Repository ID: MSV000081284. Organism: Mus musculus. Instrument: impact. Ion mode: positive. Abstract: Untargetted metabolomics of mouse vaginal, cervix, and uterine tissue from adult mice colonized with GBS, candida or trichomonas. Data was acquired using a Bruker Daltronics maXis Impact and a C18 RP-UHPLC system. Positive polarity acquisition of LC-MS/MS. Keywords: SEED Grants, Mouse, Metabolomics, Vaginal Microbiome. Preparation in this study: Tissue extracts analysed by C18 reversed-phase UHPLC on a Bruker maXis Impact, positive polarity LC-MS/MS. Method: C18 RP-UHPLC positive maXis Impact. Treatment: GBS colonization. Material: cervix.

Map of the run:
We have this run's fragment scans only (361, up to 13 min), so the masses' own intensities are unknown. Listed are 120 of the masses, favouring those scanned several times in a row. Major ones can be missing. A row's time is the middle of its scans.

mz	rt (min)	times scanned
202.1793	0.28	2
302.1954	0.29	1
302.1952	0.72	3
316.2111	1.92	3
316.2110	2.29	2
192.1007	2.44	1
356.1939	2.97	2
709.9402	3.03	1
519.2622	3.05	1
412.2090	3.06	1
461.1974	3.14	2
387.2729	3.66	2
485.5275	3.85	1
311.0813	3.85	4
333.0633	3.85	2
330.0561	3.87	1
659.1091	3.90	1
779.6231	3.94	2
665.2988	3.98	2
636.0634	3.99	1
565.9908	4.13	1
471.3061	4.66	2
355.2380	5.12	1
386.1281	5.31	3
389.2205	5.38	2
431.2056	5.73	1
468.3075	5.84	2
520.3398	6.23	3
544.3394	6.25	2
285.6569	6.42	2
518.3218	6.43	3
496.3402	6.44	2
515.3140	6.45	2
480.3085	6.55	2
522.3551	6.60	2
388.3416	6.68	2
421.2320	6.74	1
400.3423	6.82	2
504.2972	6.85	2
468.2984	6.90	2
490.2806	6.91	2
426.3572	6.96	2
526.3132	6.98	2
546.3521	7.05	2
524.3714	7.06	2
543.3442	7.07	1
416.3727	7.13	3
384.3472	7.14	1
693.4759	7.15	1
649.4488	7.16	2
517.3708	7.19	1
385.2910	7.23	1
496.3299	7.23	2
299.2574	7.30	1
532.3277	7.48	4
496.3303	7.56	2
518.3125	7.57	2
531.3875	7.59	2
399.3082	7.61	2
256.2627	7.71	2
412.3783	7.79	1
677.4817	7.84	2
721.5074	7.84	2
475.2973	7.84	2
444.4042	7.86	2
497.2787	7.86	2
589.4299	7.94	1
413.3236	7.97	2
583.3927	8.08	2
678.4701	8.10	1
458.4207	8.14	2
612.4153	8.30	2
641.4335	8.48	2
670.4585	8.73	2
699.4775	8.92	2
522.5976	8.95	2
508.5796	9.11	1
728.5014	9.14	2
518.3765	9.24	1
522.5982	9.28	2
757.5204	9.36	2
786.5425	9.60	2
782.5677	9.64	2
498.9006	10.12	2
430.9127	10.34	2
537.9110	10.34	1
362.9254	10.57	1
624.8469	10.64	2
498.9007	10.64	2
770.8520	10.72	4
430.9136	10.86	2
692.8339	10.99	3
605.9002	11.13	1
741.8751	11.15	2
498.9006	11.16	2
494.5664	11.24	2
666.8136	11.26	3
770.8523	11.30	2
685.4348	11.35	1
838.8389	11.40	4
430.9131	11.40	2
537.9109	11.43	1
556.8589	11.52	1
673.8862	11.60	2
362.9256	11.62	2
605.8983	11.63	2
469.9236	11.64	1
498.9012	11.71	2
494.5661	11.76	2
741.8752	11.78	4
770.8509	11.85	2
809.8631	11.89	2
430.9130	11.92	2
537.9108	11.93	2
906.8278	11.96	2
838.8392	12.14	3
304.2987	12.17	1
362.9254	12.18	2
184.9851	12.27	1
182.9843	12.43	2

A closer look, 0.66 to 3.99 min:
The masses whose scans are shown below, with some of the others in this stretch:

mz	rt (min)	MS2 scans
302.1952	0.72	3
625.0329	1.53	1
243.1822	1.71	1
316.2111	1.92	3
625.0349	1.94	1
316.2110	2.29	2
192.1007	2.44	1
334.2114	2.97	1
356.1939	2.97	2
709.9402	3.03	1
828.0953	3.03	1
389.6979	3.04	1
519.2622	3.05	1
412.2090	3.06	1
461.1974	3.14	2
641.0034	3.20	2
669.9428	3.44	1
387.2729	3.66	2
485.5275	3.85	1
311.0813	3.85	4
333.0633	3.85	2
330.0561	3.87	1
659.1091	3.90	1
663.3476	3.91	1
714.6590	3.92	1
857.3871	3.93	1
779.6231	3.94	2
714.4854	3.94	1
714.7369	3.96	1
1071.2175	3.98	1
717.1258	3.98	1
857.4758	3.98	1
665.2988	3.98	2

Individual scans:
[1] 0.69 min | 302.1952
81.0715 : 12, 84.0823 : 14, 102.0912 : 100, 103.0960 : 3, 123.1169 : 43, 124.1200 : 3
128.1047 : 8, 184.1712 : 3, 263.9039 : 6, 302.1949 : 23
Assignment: Tentative composition C15H28NO5+. This scan alone may not settle the call. Estimated probability 0.83.
Fragment ions:
- 302.1949: C15H28NO5+ precursor
- 123.1169: C9H15+
- 102.0912: C5H12NO+

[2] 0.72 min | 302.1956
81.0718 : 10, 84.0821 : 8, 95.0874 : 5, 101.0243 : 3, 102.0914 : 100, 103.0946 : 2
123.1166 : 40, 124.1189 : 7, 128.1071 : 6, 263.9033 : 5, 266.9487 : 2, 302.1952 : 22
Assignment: Tentatively CC1(C)CC(OC(=O)CCC(=O)O)CC(C)(C)N1CCO (C15H27NO5, [M+H]+). Estimated probability 0.66.
Chance of each structure for C15H27NO5 [M+H]+:
- CC1(C)CC(OC(=O)CCC(=O)O)CC(C)(C)N1CCO: 0.66
- CC1(C)CC(O)CC(C)(C)N1CCOC(=O)CCC(=O)O: 0.05
- CCON1C(C)(C)CC(OC(=O)CCC(=O)O)CC1(C)C: 0.04
- CC(O)N1C(C)(C)CC(OC(=O)CCC(=O)O)CC1(C)C: 0.03
- not listed: 0.22
Fragment ions:
- 302.1952: C15H28NO5+ precursor
- 128.1071: C7H14NO+
- 123.1166: C9H15+
- 102.0914: C5H12NO+

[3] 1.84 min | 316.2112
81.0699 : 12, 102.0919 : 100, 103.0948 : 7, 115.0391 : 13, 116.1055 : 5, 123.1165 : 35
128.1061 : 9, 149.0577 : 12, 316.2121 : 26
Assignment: Ion C16H30NO5+, likely [M+H]+ of C16H29NO5; structure open. Estimated probability 0.90. Likely class: Fatty Acyls.
Chance of each structure for C16H29NO5 [M+H]+:
- COC(=O)CCC(=O)OCCN1C(C)(C)CC(O)CC1(C)C: 0.11
- CC1(C)CC(OC(=O)CCCC(=O)O)CC(C)(C)N1CCO (in silico): 0.03
- COC(=O)CCC(=O)OC1CC(C)(C)N(CCO)C(C)(C)C1 (in silico): 0.03
- not listed: 0.83
Fragment ions:
- 316.2121: C16H30NO5+ precursor
- 128.1061: C7H14NO+
- 123.1165: C9H15+
- 115.0391: C5H7O3+
- 102.0919: C5H12NO+
- 81.0699: C6H9+

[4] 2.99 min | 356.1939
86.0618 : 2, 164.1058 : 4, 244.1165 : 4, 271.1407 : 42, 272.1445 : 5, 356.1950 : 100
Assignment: Ion C18H27N3NaO3+, likely [M+Na]+ of C18H27N3O3; structure open. Another ion of the same compound would help confirm this. Estimated probability 0.85.
Fragment ions:
- 356.1950: C18H27N3NaO3+ precursor
- 271.1407: C14H20N2NaO2+ (C4H7NO lost)

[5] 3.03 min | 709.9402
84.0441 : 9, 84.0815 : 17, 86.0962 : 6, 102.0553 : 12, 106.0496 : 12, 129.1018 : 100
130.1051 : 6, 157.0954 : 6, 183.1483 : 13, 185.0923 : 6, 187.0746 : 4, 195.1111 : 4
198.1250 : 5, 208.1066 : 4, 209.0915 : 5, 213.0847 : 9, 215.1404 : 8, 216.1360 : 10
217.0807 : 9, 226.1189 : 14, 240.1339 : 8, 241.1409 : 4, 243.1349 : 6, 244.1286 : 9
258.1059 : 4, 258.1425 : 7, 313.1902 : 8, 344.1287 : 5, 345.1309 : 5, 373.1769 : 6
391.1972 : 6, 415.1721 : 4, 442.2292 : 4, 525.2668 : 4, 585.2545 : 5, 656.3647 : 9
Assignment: By mass alone: 106.0496 C3H8NO3+, 102.0553 C4H8NO2+, 86.0962 C5H12N+, 84.0815 C5H10N+, 84.0441 C4H6NO+. No formula scored well. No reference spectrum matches.

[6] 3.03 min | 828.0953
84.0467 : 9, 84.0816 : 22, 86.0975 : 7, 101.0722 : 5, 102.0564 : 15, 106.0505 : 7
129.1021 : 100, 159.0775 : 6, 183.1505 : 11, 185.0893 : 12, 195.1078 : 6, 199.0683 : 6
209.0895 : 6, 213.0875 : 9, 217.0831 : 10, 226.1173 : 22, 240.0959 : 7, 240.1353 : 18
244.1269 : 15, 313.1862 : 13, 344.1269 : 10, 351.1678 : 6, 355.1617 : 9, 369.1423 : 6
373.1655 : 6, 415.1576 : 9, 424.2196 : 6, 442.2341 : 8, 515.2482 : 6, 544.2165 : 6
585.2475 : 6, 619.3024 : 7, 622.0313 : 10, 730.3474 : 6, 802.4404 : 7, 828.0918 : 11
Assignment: By mass alone: 129.1021 C6H13N2O+, 106.0505 C3H8NO3+. No formula scored well. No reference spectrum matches.

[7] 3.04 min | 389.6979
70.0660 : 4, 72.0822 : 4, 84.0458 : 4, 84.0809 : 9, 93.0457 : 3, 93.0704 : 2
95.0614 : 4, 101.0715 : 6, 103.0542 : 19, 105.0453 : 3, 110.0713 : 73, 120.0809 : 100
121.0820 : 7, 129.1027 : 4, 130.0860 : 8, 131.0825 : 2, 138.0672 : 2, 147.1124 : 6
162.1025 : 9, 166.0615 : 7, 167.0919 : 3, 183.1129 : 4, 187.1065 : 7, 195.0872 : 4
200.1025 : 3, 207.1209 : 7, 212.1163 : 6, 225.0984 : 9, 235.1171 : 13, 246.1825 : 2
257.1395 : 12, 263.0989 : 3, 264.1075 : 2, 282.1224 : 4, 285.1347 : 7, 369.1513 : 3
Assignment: By mass alone: 162.1025 C9H12N3+, 147.1124 C6H15N2O2+, 120.0809 C8H10N+, 110.0713 C5H8N3+, 103.0542 C8H7+, 101.0715 C4H9N2O+, 84.0809 C5H10N+. No formula scored well. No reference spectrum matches.

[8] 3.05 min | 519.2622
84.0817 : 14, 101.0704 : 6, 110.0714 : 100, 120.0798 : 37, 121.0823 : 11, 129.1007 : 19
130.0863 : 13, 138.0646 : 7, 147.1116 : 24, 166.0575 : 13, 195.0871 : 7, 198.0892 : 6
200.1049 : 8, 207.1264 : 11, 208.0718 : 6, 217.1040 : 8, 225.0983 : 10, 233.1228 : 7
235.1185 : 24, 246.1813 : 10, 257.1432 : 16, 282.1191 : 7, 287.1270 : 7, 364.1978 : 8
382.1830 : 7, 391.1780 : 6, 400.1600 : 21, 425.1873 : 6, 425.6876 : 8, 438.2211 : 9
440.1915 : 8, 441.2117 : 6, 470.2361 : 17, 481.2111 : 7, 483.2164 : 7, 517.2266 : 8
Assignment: By mass alone: 130.0863 C6H12NO2+, 101.0704 C4H9N2O+. No formula scored well. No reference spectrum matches.

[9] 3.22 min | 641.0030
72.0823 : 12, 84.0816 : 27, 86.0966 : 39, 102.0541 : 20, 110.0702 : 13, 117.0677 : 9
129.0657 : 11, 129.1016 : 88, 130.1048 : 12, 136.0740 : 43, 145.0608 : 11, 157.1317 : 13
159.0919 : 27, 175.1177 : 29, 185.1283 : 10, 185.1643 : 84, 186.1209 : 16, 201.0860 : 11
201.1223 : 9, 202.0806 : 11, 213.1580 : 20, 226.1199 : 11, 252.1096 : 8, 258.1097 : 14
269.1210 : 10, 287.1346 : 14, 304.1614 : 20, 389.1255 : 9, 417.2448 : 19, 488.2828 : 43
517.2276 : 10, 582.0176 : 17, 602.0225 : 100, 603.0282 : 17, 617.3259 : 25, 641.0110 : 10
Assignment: By mass alone: 159.0919 C10H11N2+, 145.0608 C5H9N2O3+, 129.0657 C5H9N2O2+, 102.0541 C4H8NO2+, 86.0966 C5H12N+. No formula scored well. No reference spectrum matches.

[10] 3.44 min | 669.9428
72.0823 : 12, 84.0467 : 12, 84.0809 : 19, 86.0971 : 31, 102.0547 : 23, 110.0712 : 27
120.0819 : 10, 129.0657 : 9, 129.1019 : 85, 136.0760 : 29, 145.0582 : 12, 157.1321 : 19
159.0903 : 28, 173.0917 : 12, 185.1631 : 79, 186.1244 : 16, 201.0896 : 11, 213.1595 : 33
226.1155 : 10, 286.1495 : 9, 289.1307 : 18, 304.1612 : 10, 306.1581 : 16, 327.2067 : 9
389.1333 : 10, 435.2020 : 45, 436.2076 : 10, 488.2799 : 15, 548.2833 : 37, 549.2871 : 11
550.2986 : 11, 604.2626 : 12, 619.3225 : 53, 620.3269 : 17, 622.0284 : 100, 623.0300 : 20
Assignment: By mass alone: 173.0917 C7H13N2O3+, 136.0760 C8H10NO+, 129.0657 C5H9N2O2+, 110.0712 C5H8N3+, 102.0547 C4H8NO2+, 86.0971 C5H12N+, 84.0809 C5H10N+. No formula scored well. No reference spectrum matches.

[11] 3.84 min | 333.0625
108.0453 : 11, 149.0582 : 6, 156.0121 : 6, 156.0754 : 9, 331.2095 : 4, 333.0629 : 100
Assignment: Tentative composition C12H14N4NaO4S+. This scan alone may not settle the call.

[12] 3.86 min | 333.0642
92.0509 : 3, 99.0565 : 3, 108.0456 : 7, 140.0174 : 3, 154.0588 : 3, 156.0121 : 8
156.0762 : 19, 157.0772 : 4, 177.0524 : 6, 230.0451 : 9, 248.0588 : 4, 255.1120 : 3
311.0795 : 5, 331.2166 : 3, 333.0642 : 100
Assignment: Likely Sulfadimethoxine, COc1cc(NS(=O)(=O)c2ccc(N)cc2)nc(OC)n1 or a close isomer (C12H14N4O4S, [M+Na]+). Estimated probability 0.75. Likely class: Benzene and substituted derivatives.
Chance of each structure for C12H14N4O4S [M+Na]+:
- Sulfadimethoxine, COc1cc(NS(=O)(=O)c2ccc(N)cc2)nc(OC)n1: 0.36
- Sulfadoxine, COc1ncnc(NS(=O)(=O)c2ccc(N)cc2)c1OC: 0.04
- not listed: 0.60
Fragment ions:
- 333.0642: C12H14N4NaO4S+ precursor
- 248.0588: C10H13N2NaO2S+•
- 177.0524: C8H10NaO3+
- 156.0762: C6H10N3O2+
- 156.0121: C6H6NO2S+
- 154.0588: C4H9N3NaO2+

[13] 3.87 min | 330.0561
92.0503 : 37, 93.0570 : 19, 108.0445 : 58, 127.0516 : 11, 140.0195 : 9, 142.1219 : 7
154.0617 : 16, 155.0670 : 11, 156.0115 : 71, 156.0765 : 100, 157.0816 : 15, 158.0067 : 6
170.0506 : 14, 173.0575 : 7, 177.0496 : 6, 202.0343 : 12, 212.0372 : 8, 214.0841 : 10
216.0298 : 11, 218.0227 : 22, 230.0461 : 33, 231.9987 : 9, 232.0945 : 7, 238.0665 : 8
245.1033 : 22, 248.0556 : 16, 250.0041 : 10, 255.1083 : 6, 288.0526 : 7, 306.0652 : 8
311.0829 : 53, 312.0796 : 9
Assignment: By mass alone: 156.0765 C6H10N3O2+, 108.0445 C6H6NO+. No formula scored well. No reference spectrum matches.

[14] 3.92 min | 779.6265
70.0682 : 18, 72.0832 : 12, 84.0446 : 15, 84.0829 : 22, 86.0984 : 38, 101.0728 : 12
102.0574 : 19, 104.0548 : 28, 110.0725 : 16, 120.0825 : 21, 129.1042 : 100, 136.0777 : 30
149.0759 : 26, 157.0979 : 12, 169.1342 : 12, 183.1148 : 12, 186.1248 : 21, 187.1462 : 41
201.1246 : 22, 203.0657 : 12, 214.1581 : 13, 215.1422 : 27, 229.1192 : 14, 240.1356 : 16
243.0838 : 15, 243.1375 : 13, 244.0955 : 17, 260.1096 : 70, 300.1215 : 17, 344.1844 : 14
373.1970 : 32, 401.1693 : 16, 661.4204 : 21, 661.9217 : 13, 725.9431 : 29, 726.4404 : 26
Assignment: By mass alone: 169.1342 C9H17N2O+, 84.0446 C4H6NO+. No formula scored well. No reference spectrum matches.

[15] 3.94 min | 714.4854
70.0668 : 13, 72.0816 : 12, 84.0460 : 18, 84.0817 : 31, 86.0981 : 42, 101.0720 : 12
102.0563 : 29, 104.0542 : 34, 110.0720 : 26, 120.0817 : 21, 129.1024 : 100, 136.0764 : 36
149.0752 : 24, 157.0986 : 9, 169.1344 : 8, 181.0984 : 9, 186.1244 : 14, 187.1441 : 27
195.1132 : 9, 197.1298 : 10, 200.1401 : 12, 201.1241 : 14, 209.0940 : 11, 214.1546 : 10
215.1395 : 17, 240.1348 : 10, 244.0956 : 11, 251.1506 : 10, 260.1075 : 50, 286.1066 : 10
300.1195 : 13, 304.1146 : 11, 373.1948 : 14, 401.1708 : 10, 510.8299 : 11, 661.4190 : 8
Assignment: By mass alone: 136.0764 C8H10NO+, 129.1024 C6H13N2O+. No formula scored well. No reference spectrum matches.

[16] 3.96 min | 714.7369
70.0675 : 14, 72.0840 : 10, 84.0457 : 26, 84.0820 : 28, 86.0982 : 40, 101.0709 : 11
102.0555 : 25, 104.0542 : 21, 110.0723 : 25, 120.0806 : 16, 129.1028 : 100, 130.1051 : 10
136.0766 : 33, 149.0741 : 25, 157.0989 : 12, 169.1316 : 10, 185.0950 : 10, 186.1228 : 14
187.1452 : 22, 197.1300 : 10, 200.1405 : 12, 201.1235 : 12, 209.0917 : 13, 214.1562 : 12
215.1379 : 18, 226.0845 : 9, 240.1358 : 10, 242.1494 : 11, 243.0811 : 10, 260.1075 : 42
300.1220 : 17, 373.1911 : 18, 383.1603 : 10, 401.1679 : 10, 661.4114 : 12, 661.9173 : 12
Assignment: By mass alone: 129.1028 C6H13N2O+, 120.0806 C8H10N+, 102.0555 C4H8NO2+, 101.0709 C4H9N2O+. No formula scored well. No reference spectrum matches.

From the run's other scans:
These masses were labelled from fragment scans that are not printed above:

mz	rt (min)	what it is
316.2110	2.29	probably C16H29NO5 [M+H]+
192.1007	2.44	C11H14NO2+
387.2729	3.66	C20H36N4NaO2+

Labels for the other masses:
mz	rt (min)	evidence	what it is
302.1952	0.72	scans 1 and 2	tentatively CC1(C)CC(OC(=O)CCC(=O)O)CC(C)(C)N1CCO, C15H27NO5 [M+H]+, usually a lab contaminant
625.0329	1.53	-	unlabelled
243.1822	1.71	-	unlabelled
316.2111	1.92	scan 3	probably C16H29NO5 [M+H]+
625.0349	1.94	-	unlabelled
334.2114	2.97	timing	probably [M+H]+ of the molecule that gives 356.1939 (C18H27N3O3)
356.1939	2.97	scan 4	probably C18H27N3O3 [M+Na]+
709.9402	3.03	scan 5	unlabelled
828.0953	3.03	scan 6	unlabelled
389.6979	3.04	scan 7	unlabelled
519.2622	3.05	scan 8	unlabelled
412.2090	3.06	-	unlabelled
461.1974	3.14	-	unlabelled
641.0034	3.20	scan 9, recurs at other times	unlabelled (perhaps background, or a peak's tail)
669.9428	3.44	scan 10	unlabelled
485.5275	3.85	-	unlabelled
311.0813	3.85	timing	probably [M+H]+ of the molecule that gives 333.0633 (likely Sulfadimethoxine or an isomer), often an added standard
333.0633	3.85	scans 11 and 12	likely Sulfadimethoxine or an isomer, C12H14N4O4S [M+Na]+, often an added standard
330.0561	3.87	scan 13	unlabelled
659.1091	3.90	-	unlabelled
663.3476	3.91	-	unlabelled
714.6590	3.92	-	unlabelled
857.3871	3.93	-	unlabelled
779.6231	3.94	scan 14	unlabelled
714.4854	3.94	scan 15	unlabelled
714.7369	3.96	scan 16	unlabelled
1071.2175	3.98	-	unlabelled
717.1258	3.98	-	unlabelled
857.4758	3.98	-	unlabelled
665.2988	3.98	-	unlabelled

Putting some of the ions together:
- At 2.97 min, 2 masses probably come from one molecule, C18H27N3O3: 356.1939 [M+Na]+ and 334.2114 [M+H]+.
- At 3.85 min, 2 masses probably come from one molecule, likely Sulfadimethoxine or an isomer (C12H14N4O4S), often an added standard: 333.0633 [M+Na]+ and 311.0813 [M+H]+.